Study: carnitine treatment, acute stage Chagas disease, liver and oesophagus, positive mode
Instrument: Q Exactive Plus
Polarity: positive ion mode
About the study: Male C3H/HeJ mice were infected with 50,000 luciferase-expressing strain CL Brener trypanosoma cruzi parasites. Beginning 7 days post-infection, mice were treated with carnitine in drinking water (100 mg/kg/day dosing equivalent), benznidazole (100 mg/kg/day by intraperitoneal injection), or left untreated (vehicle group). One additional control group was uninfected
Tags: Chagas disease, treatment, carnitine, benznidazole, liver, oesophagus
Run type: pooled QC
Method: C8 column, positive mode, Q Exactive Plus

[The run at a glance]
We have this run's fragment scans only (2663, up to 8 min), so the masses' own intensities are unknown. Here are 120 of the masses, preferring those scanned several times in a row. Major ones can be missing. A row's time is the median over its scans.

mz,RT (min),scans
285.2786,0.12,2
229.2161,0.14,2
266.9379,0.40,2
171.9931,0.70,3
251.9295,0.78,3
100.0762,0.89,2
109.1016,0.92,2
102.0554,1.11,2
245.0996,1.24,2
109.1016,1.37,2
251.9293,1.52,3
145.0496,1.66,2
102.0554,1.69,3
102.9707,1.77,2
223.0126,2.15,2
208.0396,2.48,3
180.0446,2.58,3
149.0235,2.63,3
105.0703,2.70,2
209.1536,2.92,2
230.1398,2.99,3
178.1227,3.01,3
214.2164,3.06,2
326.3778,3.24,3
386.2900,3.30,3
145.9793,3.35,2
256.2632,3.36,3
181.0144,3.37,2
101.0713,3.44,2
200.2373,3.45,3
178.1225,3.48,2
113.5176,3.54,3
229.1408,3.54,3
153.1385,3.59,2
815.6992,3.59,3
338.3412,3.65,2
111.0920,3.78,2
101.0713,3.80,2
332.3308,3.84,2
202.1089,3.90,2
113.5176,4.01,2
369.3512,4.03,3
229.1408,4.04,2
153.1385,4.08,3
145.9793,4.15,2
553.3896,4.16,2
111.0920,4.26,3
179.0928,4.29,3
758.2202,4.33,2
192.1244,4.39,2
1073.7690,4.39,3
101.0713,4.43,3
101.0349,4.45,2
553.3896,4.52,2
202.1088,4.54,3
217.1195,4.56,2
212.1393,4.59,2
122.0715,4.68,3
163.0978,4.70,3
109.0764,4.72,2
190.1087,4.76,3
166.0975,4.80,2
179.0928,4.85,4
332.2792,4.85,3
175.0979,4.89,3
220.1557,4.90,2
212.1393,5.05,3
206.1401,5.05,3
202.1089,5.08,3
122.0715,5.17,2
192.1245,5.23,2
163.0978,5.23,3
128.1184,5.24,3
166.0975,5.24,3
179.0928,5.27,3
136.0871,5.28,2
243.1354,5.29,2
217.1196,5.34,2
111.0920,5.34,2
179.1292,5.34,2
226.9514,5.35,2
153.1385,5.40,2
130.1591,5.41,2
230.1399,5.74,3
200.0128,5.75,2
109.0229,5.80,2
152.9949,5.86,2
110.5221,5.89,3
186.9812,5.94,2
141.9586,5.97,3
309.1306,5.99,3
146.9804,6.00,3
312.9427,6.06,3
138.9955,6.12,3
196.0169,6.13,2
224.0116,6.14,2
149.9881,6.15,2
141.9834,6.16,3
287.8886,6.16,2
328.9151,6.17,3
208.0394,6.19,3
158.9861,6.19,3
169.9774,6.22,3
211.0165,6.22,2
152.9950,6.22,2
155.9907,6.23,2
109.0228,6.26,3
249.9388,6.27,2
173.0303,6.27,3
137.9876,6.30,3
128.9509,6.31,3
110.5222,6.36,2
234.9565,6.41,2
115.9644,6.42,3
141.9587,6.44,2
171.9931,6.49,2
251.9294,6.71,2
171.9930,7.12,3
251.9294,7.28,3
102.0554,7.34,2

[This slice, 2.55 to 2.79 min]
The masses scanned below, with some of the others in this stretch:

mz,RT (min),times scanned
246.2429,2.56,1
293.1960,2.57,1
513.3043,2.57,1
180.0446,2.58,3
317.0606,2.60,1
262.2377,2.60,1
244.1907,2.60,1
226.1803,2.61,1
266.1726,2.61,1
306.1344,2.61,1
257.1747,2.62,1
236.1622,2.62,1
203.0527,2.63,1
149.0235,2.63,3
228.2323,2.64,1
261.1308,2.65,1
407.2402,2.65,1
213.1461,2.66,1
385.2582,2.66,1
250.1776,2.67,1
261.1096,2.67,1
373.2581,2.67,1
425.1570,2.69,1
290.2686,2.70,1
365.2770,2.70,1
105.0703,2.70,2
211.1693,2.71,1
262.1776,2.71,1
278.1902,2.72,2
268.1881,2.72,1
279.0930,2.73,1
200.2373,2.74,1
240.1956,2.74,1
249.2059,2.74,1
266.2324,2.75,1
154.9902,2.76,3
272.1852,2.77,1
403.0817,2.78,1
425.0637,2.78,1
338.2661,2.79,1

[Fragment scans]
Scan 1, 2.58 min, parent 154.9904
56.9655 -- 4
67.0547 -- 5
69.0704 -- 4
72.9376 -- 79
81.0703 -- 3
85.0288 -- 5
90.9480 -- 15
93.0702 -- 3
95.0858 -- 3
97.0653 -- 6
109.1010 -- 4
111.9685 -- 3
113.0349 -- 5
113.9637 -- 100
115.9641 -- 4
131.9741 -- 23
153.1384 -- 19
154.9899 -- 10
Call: Likely iron adduct ion: FeC4H7N2O+. Estimated probability 0.94.

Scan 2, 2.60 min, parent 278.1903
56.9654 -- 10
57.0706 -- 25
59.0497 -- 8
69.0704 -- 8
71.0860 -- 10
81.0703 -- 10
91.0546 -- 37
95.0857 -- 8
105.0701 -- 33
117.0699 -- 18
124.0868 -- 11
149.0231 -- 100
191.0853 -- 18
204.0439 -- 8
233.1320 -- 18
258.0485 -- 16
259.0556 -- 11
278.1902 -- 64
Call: Ion formula C20H24N+; adduct and structure open. Estimated probability 1.00.
Fragment ions:
278.1902 C20H24N+ (precursor)
233.1320 C18H17+ (C2H7N lost)
191.0853 C15H11+ (C5H13N lost)
117.0699 C9H9+ (C11H15N lost)
105.0701 C8H9+ (C12H15N lost)
95.0857 C7H11+ (C13H13N lost)
91.0546 C7H7+ (C13H17N lost)
81.0703 C6H9+ (C14H15N lost)
71.0860 C5H11+
69.0704 C5H9+
57.0706 C4H9+

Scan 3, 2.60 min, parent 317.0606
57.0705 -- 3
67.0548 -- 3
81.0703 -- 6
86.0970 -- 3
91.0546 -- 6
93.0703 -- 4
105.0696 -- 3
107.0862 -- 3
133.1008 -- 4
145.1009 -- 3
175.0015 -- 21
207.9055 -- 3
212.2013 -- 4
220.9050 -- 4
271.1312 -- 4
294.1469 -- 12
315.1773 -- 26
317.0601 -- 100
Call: By mass alone: 107.0862 C8H11+, 105.0696 C8H9+, 93.0703 C7H9+, 91.0546 C7H7+, 86.0970 C5H12N+, 81.0703 C6H9+, 67.0548 C5H7+, 57.0705 C4H9+. Often a marker: 91.0546 (benzyl or tropylium); isomers are possible.

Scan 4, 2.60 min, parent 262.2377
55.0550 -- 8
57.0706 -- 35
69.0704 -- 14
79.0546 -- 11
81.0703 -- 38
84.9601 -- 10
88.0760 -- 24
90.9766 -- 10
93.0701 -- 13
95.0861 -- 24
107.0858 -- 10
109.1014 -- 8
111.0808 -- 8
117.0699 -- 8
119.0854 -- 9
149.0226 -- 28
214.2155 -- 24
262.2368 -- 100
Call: Tentative composition C14H32NO3+. Estimated probability 0.78.
Fragment ions:
262.2368 C14H32NO3+ (precursor)
119.0854 C9H11+
111.0808 C7H11O+
109.1014 C8H13+
107.0858 C8H11+
95.0861 C7H11+
93.0701 C7H9+
81.0703 C6H9+
79.0546 C6H7+
69.0704 C5H9+
57.0706 C4H9+
55.0550 C4H7+

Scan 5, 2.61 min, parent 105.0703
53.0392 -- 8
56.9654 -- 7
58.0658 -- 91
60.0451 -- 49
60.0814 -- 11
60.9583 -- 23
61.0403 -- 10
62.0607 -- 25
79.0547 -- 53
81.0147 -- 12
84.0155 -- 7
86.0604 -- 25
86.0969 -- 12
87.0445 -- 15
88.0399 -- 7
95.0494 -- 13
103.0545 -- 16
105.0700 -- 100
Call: By mass alone: 103.0545 C8H7+, 79.0547 C6H7+, 53.0392 C4H5+.

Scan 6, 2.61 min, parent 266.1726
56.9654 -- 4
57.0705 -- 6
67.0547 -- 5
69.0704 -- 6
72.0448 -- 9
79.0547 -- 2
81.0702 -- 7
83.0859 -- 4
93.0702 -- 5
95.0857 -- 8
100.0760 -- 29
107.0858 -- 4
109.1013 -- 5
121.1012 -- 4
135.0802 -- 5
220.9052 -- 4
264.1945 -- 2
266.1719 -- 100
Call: Ion formula C13H25NNaO3+; adduct and structure open. Another ion of the same compound would help confirm this. Estimated probability 0.96.
Fragment ions:
266.1719 C13H25NNaO3+ (precursor)
135.0802 C9H11O+
121.1012 C9H13+
109.1013 C8H13+ (C5H12NNaO3 lost)
107.0858 C8H11+
100.0760 C5H10NO+ (C8H15NaO2 lost)
95.0857 C7H11+ (C6H14NNaO3 lost)
93.0702 C7H9+
83.0859 C6H11+ (C7H14NNaO3 lost)
81.0702 C6H9+ (C7H16NNaO3 lost)
79.0547 C6H7+
72.0448 C3H6NO+ (C10H19NaO2 lost)
69.0704 C5H9+ (C8H16NNaO3 lost)
67.0547 C5H7+ (C8H18NNaO3 lost)
57.0705 C4H9+

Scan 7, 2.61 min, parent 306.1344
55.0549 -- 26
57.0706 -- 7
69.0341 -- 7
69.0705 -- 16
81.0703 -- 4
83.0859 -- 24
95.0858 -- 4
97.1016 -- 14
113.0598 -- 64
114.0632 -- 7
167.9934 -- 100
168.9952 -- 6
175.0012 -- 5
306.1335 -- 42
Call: Tentative composition C16H20NO5+. Another ion of the same compound would help confirm this. Estimated probability 0.70.
Fragment ions:
306.1335 C16H20NO5+ (precursor)
113.0598 C6H9O2+ (C10H11NO3 lost)
97.1016 C7H13+
95.0858 C7H11+
83.0859 C6H11+
81.0703 C6H9+
69.0705 C5H9+
69.0341 C4H5O+
57.0706 C4H9+
55.0549 C4H7+

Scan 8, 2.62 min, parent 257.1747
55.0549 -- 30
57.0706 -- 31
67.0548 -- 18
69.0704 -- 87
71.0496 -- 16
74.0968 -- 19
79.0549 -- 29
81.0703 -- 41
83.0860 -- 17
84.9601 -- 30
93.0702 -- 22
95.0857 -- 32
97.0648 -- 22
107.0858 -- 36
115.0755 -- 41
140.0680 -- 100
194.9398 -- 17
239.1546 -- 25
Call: C14H25O4+; most likely C14H24O4 as [M+H]+. No structure assigned. Estimated probability 0.77.
Fragment ions:
115.0755 C6H11O2+ (C8H14O2 lost)
107.0858 C8H11+ (C6H14O4 lost)
97.0648 C6H9O+ (C8H16O3 lost)
95.0857 C7H11+ (C7H14O4 lost)
93.0702 C7H9+ (C7H16O4 lost)
83.0860 C6H11+ (C8H14O4 lost)
81.0703 C6H9+ (C8H16O4 lost)
79.0549 C6H7+ (C8H18O4 lost)
71.0496 C4H7O+ (C10H18O3 lost)
69.0704 C5H9+ (C9H16O4 lost)
67.0548 C5H7+ (C9H18O4 lost)
57.0706 C4H9+
55.0549 C4H7+

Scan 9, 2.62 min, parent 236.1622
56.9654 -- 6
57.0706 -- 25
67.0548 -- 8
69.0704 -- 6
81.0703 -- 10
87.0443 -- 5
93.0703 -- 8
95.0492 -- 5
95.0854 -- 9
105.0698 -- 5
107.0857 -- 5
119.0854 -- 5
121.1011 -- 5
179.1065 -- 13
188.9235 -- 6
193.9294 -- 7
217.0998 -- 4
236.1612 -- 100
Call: Ion formula C12H23NNaO2+; adduct and structure open. Another ion of the same compound would help confirm this. Estimated probability 0.97.
Fragment ions:
236.1612 C12H23NNaO2+ (precursor)
121.1011 C9H13+
119.0854 C9H11+
107.0857 C8H11+
105.0698 C8H9+
95.0854 C7H11+ (C5H12NNaO2 lost)
95.0492 C6H7O+
93.0703 C7H9+
87.0443 C4H7O2+ (C8H16NNa lost)
81.0703 C6H9+ (C6H14NNaO2 lost)
69.0704 C5H9+ (C7H14NNaO2 lost)
67.0548 C5H7+ (C7H16NNaO2 lost)
57.0706 C4H9+ (C8H14NNaO2 lost)

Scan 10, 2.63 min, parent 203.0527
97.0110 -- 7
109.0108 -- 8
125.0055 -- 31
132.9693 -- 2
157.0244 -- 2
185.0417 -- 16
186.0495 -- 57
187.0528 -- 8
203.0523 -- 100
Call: Tentatively Diphenylsulfoxide, [O-][S+](c1ccccc1)c1ccccc1 (C12H10OS, [M+H]+). Estimated probability 0.64. Likely class: Benzene and substituted derivatives.
Fragment ions:
203.0523 C12H11OS+ (precursor)
186.0495 C12H10S+•
185.0417 C12H9S+ (H2O lost)
125.0055 C6H5OS+ (C6H6 lost)
109.0108 C6H5S+ (C6H6O lost)
97.0110 C5H5S+ (C7H6O lost)
Chance of each structure for C12H10OS [M+H]+:
Diphenylsulfoxide, [O-][S+](c1ccccc1)c1ccccc1 64%
something else 36%

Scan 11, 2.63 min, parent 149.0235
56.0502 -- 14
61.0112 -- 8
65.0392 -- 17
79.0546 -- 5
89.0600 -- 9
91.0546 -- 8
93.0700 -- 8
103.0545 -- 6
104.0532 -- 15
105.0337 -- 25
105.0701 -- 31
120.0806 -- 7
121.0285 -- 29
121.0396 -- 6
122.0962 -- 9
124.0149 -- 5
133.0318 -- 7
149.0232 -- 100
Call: Precursor loses CO to 121.0285, CO2 to 105.0337. By mass alone: 65.0392 C5H5+.

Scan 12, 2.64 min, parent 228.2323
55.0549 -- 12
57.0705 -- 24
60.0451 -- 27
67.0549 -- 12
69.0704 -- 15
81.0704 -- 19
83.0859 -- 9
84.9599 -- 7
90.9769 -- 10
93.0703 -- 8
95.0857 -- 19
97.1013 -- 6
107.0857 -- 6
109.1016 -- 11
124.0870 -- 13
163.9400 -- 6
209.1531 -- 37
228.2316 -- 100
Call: C14H30NO+; most likely C14H29NO as [M+H]+. No structure assigned. Estimated probability 0.77.
Fragment ions:
228.2316 C14H30NO+ (precursor)
109.1016 C8H13+
107.0857 C8H11+
97.1013 C7H13+ (C7H17NO lost)
95.0857 C7H11+
93.0703 C7H9+
83.0859 C6H11+ (C8H19NO lost)
81.0704 C6H9+
69.0704 C5H9+ (C9H21NO lost)
67.0549 C5H7+
60.0451 C2H6NO+ (C12H24 lost)
57.0705 C4H9+ (C10H21NO lost)
55.0549 C4H7+ (C10H23NO lost)

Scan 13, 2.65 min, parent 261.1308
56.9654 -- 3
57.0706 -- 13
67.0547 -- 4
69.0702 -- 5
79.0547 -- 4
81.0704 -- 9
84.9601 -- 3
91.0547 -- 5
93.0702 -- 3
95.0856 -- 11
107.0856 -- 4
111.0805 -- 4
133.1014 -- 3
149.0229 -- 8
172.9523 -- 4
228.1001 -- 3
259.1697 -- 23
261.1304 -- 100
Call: Tentative composition C10H22NaO6+. Another ion of the same compound would help confirm this. Estimated probability 0.83.
Fragment ions:
261.1304 C10H22NaO6+ (precursor)
133.1014 C10H13+
111.0805 C7H11O+
107.0856 C8H11+
95.0856 C7H11+
93.0702 C7H9+
91.0547 C7H7+
81.0704 C6H9+
79.0547 C6H7+
69.0702 C5H9+
67.0547 C5H7+
57.0706 C4H9+

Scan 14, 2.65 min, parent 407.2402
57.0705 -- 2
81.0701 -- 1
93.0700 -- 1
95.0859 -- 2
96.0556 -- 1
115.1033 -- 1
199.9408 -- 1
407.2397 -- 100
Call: Tentative composition C21H36NaO6+. Estimated probability 0.52.
Fragment ions:
407.2397 C21H36NaO6+ (precursor)
95.0859 C7H11+
93.0700 C7H9+
81.0701 C6H9+
57.0705 C4H9+

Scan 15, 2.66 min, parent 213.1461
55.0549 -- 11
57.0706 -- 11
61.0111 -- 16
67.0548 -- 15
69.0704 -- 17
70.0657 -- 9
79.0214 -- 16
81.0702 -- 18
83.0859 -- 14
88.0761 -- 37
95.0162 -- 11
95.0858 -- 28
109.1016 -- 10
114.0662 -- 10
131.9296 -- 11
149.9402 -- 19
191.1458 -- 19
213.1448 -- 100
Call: By mass alone: 114.0662 C4H8N3O+, 57.0706 C4H9+.

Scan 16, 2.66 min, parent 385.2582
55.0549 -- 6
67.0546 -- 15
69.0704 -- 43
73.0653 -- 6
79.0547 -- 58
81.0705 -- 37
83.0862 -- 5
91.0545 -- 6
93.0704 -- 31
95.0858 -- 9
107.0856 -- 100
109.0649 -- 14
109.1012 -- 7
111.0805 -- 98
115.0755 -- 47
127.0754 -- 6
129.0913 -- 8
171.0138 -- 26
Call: Ion formula C21H37O6+; adduct and structure open. Estimated probability 0.98.
Fragment ions:
129.0913 C7H13O2+
127.0754 C7H11O2+
115.0755 C6H11O2+
111.0805 C7H11O+
109.1012 C8H13+
109.0649 C7H9O+
107.0856 C8H11+
95.0858 C7H11+
93.0704 C7H9+
91.0545 C7H7+
83.0862 C6H11+
81.0705 C6H9+
79.0547 C6H7+
73.0653 C4H9O+
69.0704 C5H9+
67.0546 C5H7+
55.0549 C4H7+

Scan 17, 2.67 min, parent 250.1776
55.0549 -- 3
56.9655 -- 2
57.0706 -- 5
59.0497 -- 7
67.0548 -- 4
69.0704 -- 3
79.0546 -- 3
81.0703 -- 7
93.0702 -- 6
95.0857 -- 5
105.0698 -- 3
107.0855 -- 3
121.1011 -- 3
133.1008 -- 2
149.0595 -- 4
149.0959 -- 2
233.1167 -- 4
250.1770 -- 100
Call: Ion formula C13H25NNaO2+; adduct and structure open. Another ion of the same compound would help confirm this. Estimated probability 0.97.
Fragment ions:
250.1770 C13H25NNaO2+ (precursor)
149.0959 C10H13O+
133.1008 C10H13+
121.1011 C9H13+
107.0855 C8H11+
105.0698 C8H9+
95.0857 C7H11+ (C6H14NNaO2 lost)
93.0702 C7H9+
81.0703 C6H9+ (C7H16NNaO2 lost)
79.0546 C6H7+
69.0704 C5H9+ (C8H16NNaO2 lost)
67.0548 C5H7+ (C8H18NNaO2 lost)
59.0497 C3H7O+ (C10H18NNaO lost)
57.0706 C4H9+ (C9H16NNaO2 lost)
55.0549 C4H7+ (C9H18NNaO2 lost)

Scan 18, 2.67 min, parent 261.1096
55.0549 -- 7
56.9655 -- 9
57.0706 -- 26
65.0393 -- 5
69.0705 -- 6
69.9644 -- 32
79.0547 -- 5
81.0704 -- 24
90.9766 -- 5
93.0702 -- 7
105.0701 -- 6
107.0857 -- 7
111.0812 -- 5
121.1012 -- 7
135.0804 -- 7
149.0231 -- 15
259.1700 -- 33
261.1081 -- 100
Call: By mass alone: 135.0804 C9H11O+, 121.1012 C9H13+, 111.0812 C7H11O+, 107.0857 C8H11+, 105.0701 C8H9+, 93.0702 C7H9+, 81.0704 C6H9+, 79.0547 C6H7+, 69.0705 C5H9+, 65.0393 C5H5+, 57.0706 C4H9+, 55.0549 C4H7+.

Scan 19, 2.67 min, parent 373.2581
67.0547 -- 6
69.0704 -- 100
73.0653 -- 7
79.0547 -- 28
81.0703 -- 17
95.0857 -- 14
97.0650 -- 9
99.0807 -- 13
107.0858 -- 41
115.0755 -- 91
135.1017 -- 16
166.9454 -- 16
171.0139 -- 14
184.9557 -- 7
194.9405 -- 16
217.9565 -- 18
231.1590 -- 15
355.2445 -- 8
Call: C20H37O6+; most likely C20H36O6 as [M+H]+. No structure assigned. Estimated probability 0.90. Likely class: Fatty Acyls.
Fragment ions:
231.1590 C12H23O4+ (C8H14O2 lost)
135.1017 C6H15O3+
115.0755 C6H11O2+
107.0858 C8H11+
99.0807 C6H11O+
97.0650 C6H9O+
95.0857 C7H11+
81.0703 C6H9+
79.0547 C6H7+
73.0653 C4H9O+
69.0704 C5H9+
67.0547 C5H7+

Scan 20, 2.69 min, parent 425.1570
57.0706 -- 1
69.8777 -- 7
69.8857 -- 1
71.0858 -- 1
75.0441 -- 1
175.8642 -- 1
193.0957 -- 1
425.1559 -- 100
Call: Tentative composition C22H26NaO7+. A better scan would help confirm this.

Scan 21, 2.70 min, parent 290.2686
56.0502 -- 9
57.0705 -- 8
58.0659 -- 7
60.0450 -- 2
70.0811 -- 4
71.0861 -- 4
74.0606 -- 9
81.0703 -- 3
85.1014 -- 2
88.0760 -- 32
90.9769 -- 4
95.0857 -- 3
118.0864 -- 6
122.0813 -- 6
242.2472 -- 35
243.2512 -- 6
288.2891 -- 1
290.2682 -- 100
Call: Ion formula C16H36NO3+; adduct and structure open. Estimated probability 0.99. Likely class: Organonitrogen compounds.
Fragment ions:
290.2682 C16H36NO3+ (precursor)
242.2472 C15H32NO+ (CH4O2 lost)
122.0813 C4H12NO3+ (C12H24 lost)
118.0864 C5H12NO2+ (C11H24O lost)
95.0857 C7H11+
88.0760 C4H10NO+
85.1014 C6H13+
81.0703 C6H9+
74.0606 C3H8NO+
71.0861 C5H11+
60.0450 C2H6NO+
58.0659 C3H8N+
57.0705 C4H9+
56.0502 C3H6N+

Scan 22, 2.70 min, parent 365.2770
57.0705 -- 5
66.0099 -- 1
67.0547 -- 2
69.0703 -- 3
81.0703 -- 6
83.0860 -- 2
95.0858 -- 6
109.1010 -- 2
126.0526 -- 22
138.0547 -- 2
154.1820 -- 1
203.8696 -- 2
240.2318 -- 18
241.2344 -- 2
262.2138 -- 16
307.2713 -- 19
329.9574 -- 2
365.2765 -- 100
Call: Likely Lauramidopropyl betaine, CCCCCCCCCCCC(=O)NCCC[N+](C)(C)CC(=O)[O-] or a close isomer (C19H38N2O3, [M+Na]+). Estimated probability 0.89. Likely class: Carboxylic acids and derivatives.
Fragment ions:
365.2765 C19H38N2NaO3+ (precursor)
307.2713 C17H36N2NaO+ (C2H2O2 lost)
262.2138 C15H29NNaO+ (C4H9NO2 lost)
240.2318 C15H30NO+ (C4H8NNaO2 lost)
138.0547 C7H8NO2+
126.0526 C4H9NNaO2+
109.1010 C8H13+
95.0858 C7H11+
83.0860 C6H11+
81.0703 C6H9+
69.0703 C5H9+
67.0547 C5H7+
57.0705 C4H9+

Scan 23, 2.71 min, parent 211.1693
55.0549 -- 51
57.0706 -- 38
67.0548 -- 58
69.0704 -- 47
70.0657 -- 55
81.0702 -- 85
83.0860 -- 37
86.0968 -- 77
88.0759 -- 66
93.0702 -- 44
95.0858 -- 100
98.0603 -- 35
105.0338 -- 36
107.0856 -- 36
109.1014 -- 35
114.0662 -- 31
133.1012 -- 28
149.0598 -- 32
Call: By mass alone: 109.1014 C8H13+, 107.0856 C8H11+, 95.0858 C7H11+, 93.0702 C7H9+, 83.0860 C6H11+, 81.0702 C6H9+, 69.0704 C5H9+, 67.0548 C5H7+, 57.0706 C4H9+, 55.0549 C4H7+.

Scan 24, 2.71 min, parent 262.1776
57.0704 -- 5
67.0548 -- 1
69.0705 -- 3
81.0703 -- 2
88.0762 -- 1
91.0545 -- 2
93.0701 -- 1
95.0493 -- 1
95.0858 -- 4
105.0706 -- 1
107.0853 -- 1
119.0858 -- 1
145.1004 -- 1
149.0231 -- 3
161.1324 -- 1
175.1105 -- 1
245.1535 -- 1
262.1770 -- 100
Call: Ion formula C14H25NNaO2+; adduct and structure open. Another ion of the same compound would help confirm this. Estimated probability 0.96.
Fragment ions:
262.1770 C14H25NNaO2+ (precursor)
161.1324 C12H17+
145.1004 C11H13+
119.0858 C9H11+
107.0853 C8H11+ (C6H14NNaO2 lost)
105.0706 C8H9+
95.0858 C7H11+ (C7H14NNaO2 lost)
95.0493 C6H7O+ (C8H18NNaO lost)
93.0701 C7H9+ (C7H16NNaO2 lost)
91.0545 C7H7+
88.0762 C4H10NO+ (C10H15NaO lost)
81.0703 C6H9+ (C8H16NNaO2 lost)
69.0705 C5H9+ (C9H16NNaO2 lost)
67.0548 C5H7+ (C9H18NNaO2 lost)
57.0704 C4H9+

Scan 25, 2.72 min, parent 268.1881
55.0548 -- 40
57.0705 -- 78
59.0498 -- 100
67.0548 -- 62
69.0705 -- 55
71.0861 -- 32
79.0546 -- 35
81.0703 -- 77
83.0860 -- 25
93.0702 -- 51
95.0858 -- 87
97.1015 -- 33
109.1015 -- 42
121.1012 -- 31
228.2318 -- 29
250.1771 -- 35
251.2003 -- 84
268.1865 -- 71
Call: Precursor loses H2O to 250.1771. By mass alone: 97.1015 C7H13+, 83.0860 C6H11+, 71.0861 C5H11+, 69.0705 C5H9+, 67.0548 C5H7+, 59.0498 C3H7O+, 57.0705 C4H9+, 55.0548 C4H7+.

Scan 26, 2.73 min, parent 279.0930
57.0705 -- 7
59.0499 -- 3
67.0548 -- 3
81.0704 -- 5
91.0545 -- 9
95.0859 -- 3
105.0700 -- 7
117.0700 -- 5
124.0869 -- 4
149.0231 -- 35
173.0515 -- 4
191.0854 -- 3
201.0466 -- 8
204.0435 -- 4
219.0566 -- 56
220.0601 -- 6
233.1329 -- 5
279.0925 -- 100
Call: Ion formula C18H16OP+; adduct and structure open. A better scan would help confirm this.

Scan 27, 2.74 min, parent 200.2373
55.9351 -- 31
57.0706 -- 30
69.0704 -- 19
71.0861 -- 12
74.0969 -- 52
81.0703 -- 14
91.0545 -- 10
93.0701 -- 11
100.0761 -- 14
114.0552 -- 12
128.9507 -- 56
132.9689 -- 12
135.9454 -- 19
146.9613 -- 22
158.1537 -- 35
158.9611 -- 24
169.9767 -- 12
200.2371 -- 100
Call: Tentative composition C13H30N+.

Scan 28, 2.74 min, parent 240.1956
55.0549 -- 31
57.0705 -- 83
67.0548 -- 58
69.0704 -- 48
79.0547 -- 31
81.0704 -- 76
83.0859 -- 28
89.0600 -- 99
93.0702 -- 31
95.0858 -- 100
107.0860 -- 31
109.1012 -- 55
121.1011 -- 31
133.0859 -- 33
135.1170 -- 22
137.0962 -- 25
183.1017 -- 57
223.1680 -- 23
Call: C14H26NO2+; most likely C14H22O2 as [M+NH4]+. No structure assigned. Estimated probability 0.90.
Fragment ions:
137.0962 C9H13O+ (C5H13NO lost)
135.1170 C10H15+ (C4H11NO2 lost)
121.1011 C9H13+ (C5H13NO2 lost)
109.1012 C8H13+ (C6H13NO2 lost)
107.0860 C8H11+ (C6H15NO2 lost)
95.0858 C7H11+ (C7H15NO2 lost)
93.0702 C7H9+ (C7H17NO2 lost)
83.0859 C6H11+ (C8H15NO2 lost)
81.0704 C6H9+ (C8H17NO2 lost)
79.0547 C6H7+ (C8H19NO2 lost)
69.0704 C5H9+ (C9H17NO2 lost)
67.0548 C5H7+ (C9H19NO2 lost)
57.0705 C4H9+ (C10H17NO2 lost)
55.0549 C4H7+ (C10H19NO2 lost)

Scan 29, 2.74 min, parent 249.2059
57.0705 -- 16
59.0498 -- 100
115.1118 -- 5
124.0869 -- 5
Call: C13H29O4+; most likely C13H28O4 as [M+H]+. No structure assigned. Estimated probability 0.99. Likely class: Organooxygen compounds.
Fragment ions:
115.1118 C7H15O+ (C6H14O3 lost)
59.0498 C3H7O+ (C10H22O3 lost)
57.0705 C4H9+ (C9H20O4 lost)
Chance of each structure for C13H28O4 [M+H]+:
Tri(propylene glycol) butyl ether, CCCCOCC(C)OCC(C)OCC(C)O 11%
2-[2-(2-butoxypropoxy)propoxy]propan-1-ol, CCCCOC(C)COC(C)COC(C)CO 4%
3-[3-(3-butoxypropoxy)propoxy]propan-1-ol, CCCCOCCCOCCCOCCCO 3%
something else 82%

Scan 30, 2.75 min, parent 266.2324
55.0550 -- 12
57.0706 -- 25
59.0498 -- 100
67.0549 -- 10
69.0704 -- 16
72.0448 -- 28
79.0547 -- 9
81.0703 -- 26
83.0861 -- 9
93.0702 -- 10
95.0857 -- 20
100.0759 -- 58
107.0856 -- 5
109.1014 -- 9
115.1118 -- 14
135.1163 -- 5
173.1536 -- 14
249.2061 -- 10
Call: Appears at about the same time as scan 29, and the two masses fit one molecule, C13H28O4, as [M+H]+ there and [M+NH4]+ here. The ion is then C13H32NO4+.
Fragment ions:
249.2061 C13H29O4+ (NH3 lost)
173.1536 C10H21O2+
135.1163 C10H15+
115.1118 C7H15O+
109.1014 C8H13+
107.0856 C8H11+
95.0857 C7H11+
93.0702 C7H9+
83.0861 C6H11+
81.0703 C6H9+
79.0547 C6H7+
69.0704 C5H9+
67.0549 C5H7+
59.0498 C3H7O+
57.0706 C4H9+
55.0550 C4H7+

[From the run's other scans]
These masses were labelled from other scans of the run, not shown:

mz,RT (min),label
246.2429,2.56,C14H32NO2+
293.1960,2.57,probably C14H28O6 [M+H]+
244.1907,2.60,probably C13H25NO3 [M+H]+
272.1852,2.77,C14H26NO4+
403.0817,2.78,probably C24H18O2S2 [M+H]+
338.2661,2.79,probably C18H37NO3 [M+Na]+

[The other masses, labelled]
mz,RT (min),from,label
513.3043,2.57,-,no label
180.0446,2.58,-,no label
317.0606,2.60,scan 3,no label
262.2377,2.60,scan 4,tentatively C14H32NO3+
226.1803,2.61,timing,probably [M+H-H2O]+ of the molecule that gives 244.1907 (C13H25NO3)
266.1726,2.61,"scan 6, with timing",probably [M+Na]+ of the molecule that gives 244.1907 (C13H25NO3)
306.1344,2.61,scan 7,tentatively C16H20NO5+
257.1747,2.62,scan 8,probably C14H24O4 [M+H]+
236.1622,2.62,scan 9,probably C12H23NNaO2+
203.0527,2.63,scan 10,"tentatively Diphenylsulfoxide, C12H10OS [M+H]+, usually a lab contaminant"
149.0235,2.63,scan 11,no label
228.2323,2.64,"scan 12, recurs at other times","probably C14H29NO [M+H]+ (perhaps background, or a peak's tail)"
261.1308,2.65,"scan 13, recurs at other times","tentatively C10H22NaO6+ (perhaps background, or a peak's tail)"
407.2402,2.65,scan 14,tentatively C21H36NaO6+
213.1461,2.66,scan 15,no label
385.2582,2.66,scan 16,C21H37O6+
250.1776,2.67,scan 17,probably C13H25NNaO2+
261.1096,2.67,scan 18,no label
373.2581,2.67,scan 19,probably C20H36O6 [M+H]+
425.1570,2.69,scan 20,tentatively C22H26NaO7+
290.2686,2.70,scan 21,C16H36NO3+
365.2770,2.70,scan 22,"likely Lauramidopropyl betaine or an isomer, C19H38N2O3 [M+Na]+, usually a lab contaminant"
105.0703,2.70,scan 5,no label
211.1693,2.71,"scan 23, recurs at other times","no label (perhaps background, or a peak's tail)"
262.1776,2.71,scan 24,probably C14H25NNaO2+
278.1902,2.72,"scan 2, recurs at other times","C20H24N+ (perhaps background, or a peak's tail)"
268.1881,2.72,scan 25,no label
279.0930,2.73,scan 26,probably C18H16OP+
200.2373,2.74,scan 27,tentatively C13H30N+
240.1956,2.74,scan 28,probably C14H22O2 [M+NH4]+
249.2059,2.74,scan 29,probably C13H28O4 [M+H]+
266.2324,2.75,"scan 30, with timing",probably [M+NH4]+ of the molecule that gives 249.2059 (C13H28O4)
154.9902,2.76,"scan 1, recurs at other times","probably an iron adduct ion (perhaps background, or a peak's tail)"
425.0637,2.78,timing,probably [M+Na]+ of the molecule that gives 403.0817 (C24H18O2S2)

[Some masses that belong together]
- At 2.60 min, 3 masses probably come from one molecule, C13H25NO3: 244.1907 [M+H]+, 266.1726 [M+Na]+ and 226.1803 [M+H-H2O]+.
- At 2.74 min, 2 masses probably come from one molecule, C13H28O4: 249.2059 [M+H]+ and 266.2324 [M+NH4]+.
- At 2.78 min, 2 masses probably come from one molecule, C24H18O2S2: 403.0817 [M+H]+ and 425.0637 [M+Na]+.